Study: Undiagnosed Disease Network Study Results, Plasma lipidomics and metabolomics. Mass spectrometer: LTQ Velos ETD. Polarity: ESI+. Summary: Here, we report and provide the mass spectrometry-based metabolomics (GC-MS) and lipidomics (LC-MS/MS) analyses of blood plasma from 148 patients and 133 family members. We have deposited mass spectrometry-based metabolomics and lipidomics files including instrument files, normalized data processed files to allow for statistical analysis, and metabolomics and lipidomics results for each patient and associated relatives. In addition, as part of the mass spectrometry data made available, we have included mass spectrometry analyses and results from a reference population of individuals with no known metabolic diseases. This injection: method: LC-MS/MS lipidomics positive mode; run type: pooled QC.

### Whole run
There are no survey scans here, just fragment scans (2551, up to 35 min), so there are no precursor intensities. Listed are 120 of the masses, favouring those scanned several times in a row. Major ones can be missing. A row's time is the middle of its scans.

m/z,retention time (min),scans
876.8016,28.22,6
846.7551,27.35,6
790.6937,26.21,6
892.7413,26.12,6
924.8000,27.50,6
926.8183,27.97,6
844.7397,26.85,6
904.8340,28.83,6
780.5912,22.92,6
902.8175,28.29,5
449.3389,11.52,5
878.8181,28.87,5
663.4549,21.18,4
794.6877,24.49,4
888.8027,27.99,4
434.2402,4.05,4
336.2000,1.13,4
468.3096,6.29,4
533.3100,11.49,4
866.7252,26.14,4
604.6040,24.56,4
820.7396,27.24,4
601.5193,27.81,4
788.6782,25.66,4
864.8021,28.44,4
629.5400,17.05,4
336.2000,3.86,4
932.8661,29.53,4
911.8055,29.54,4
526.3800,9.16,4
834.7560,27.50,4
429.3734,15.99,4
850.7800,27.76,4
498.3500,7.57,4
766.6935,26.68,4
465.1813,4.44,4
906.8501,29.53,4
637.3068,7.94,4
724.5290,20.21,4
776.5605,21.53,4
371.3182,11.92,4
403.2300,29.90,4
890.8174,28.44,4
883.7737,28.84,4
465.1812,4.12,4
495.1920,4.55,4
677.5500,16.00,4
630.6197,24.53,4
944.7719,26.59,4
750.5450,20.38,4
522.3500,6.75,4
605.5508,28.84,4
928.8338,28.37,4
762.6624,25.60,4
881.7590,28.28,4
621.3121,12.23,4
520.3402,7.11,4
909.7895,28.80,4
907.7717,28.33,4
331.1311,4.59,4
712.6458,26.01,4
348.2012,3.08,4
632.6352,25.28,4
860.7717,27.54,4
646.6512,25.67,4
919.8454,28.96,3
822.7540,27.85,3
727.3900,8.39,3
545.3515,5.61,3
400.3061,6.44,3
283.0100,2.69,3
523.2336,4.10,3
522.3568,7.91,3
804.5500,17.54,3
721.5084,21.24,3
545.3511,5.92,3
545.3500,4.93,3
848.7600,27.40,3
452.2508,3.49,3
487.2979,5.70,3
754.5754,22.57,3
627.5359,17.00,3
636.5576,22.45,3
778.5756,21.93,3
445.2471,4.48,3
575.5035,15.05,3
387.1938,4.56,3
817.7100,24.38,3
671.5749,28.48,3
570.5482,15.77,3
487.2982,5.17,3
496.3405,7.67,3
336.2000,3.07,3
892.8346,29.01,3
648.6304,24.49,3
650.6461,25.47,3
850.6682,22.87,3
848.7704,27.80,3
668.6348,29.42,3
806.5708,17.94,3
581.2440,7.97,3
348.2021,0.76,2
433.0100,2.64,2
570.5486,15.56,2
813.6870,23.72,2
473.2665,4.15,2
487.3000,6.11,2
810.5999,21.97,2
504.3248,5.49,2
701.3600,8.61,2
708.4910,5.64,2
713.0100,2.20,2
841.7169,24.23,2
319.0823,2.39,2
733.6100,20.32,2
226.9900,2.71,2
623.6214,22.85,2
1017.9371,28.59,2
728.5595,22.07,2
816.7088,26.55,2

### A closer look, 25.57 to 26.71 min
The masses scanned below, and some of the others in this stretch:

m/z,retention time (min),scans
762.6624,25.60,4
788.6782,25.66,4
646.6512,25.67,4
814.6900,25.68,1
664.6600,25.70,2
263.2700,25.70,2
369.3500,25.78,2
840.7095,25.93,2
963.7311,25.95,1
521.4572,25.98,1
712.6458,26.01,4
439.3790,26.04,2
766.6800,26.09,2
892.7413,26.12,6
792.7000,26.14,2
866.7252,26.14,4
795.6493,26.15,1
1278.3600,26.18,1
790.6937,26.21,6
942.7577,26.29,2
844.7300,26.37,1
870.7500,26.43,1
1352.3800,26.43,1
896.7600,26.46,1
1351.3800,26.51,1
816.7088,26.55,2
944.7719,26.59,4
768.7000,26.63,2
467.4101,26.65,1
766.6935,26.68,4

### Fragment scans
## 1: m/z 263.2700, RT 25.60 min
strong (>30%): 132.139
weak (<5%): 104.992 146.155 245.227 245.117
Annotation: Tentative composition C14H35N2O2+. (p = 0.74).
Assigned peaks:
132.139 C7H18NO+ (loss of C7H17NO)

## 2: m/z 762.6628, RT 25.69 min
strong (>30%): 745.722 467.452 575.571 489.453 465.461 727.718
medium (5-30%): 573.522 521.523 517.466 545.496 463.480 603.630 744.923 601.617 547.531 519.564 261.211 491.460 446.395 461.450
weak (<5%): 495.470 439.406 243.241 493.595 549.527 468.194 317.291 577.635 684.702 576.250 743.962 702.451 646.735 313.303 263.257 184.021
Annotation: Composition C47H88NO6+; not identified further. A better scan would help confirm this.

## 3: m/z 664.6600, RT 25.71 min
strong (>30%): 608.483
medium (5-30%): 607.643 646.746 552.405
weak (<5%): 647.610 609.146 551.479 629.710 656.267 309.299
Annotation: Composition C43H86NO3+; not identified further. A better scan would help confirm this. Much of the strong signal is not assigned to this ion.

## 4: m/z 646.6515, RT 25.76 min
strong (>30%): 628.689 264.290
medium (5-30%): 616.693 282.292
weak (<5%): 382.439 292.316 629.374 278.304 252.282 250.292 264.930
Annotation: Composition C43H84NO2+; not identified further. A better scan would help confirm this. Much of the strong signal is not assigned to this ion.

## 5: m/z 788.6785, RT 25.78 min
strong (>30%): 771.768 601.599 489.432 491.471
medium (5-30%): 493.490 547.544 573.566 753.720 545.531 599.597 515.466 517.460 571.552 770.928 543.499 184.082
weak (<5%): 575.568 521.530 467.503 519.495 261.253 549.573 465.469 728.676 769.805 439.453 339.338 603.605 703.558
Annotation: Tentative composition C49H90NO6+.

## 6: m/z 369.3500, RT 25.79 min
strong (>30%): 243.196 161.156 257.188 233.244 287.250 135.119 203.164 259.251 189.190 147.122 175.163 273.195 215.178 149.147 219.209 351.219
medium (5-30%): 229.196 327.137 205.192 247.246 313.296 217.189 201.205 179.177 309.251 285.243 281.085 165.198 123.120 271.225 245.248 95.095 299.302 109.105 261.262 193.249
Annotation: Tentative composition C27H45+. A better scan would help confirm this. Much of the strong signal is not assigned to this ion.

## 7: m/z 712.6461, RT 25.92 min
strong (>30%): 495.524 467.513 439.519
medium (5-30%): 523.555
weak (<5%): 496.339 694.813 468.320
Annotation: Tentative composition C43H86NO6+. A better scan would help confirm this.

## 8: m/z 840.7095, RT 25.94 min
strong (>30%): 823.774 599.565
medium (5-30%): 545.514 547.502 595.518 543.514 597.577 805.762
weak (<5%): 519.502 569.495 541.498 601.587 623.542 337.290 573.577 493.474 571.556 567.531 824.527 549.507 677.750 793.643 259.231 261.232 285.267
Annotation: Composition C53H94NO6+; not identified further. A better scan would help confirm this. Much of the strong signal is not assigned to this ion.

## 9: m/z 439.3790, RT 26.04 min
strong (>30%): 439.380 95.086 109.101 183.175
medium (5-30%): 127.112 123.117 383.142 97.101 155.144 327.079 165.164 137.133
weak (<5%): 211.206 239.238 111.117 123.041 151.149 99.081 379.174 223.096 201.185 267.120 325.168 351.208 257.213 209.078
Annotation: Tentative composition C27H51O4+. (p = 0.80). Likely class: Glycerolipids.
Assigned peaks:
439.380 C27H51O4+ (precursor)
239.238 C16H31O+
211.206 C14H27O+
183.175 C12H23O+
165.164 C12H21+
155.144 C10H19O+
137.133 C10H17+
127.112 C8H15O+
123.117 C9H15+
111.117 C8H15+
109.101 C8H13+
97.101 C7H13+
95.086 C7H11+

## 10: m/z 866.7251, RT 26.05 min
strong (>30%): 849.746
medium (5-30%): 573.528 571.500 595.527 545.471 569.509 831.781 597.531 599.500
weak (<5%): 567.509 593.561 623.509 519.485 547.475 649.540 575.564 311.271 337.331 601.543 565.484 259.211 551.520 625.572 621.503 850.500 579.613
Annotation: Tentative composition C55H96NO6+. Much of the strong signal is not assigned to this ion.

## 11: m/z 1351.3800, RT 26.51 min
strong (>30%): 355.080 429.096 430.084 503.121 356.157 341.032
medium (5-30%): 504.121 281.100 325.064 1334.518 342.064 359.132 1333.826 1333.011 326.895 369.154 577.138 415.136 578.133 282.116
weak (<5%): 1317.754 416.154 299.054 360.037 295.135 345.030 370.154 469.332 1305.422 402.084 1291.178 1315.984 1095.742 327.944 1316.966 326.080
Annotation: Reads as siloxane background ion. A better scan would help confirm this. (p = 0.93)

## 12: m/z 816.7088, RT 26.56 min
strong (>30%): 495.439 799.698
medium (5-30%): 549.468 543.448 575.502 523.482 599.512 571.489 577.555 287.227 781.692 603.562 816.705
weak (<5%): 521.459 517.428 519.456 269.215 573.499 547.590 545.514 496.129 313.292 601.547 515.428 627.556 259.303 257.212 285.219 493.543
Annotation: Composition C51H94NO6+; not identified further.

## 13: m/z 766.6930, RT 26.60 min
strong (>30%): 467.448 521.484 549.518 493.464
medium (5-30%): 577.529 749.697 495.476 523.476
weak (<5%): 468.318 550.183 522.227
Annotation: Tentative composition C47H92NO6+. A better scan would help confirm this.

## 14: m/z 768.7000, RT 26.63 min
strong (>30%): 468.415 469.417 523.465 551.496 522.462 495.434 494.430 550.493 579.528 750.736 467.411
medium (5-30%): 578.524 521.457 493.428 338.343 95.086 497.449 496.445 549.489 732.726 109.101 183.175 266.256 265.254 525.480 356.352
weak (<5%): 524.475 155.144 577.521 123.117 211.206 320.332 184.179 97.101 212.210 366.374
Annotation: Tentative composition C47H92NO6+. What was isolated is the M+2 isotope of that ion.

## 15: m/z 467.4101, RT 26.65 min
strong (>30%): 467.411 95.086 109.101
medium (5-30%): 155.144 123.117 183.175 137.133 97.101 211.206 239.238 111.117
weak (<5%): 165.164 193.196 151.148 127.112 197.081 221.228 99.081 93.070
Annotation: Tentative composition C29H55O4+. (p = 0.66). Likely class: Glycerolipids.
Assigned peaks:
467.411 C29H55O4+ (precursor)
239.238 C16H31O+
211.206 C14H27O+
183.175 C12H23O+
165.164 C12H21+
155.144 C10H19O+
137.133 C10H17+
123.117 C9H15+
111.117 C8H15+
109.101 C8H13+
97.101 C7H13+
95.086 C7H11+

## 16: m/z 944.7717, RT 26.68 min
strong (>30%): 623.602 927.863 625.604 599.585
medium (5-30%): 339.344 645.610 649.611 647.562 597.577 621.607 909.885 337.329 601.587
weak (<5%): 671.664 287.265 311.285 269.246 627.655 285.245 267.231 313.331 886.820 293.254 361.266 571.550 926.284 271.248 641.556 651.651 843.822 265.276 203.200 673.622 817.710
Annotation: Tentative composition C61H102NO6+. A better scan would help confirm this. (p = 0.70).
Assigned peaks:
647.562 C41H75O5+

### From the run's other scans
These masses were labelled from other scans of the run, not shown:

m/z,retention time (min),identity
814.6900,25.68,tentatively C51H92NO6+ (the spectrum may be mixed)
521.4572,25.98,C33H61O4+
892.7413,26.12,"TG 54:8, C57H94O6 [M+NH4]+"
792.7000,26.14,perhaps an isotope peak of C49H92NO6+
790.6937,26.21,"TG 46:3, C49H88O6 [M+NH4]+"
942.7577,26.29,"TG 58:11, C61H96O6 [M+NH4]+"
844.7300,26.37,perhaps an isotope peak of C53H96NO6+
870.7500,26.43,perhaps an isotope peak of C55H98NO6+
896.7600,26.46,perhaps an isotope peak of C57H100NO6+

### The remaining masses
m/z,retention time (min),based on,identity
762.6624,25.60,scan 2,probably C47H88NO6+
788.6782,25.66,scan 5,tentatively C49H90NO6+
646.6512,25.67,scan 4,probably C43H84NO2+ (the spectrum may be mixed)
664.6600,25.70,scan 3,probably C43H86NO3+ (the spectrum may be mixed)
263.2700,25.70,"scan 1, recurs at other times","tentatively C14H35N2O2+ (perhaps background, or a peak's tail)"
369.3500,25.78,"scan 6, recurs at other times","tentatively C27H45+ (the spectrum may be mixed) (perhaps background, or a peak's tail)"
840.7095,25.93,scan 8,probably C53H94NO6+ (the spectrum may be mixed)
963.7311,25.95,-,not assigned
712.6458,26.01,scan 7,tentatively C43H86NO6+
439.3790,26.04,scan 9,tentatively C27H51O4+
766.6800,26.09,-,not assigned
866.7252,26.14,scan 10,tentatively C55H96NO6+ (the spectrum may be mixed)
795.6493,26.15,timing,probably [M+Na]+ of the molecule that gives 790.6937 (TG 46:3)
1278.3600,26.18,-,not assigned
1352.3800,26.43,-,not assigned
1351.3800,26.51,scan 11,probably a siloxane background ion
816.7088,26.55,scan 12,probably C51H94NO6+
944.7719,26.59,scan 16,tentatively C61H102NO6+
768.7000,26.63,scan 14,perhaps an isotope peak of C47H92NO6+
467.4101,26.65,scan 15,tentatively C29H55O4+
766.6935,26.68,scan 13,tentatively C47H92NO6+

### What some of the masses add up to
- At 26.21 min, 2 masses probably come from one molecule, TG 46:3 (C49H88O6): 790.6937 [M+NH4]+ and 795.6493 [M+Na]+.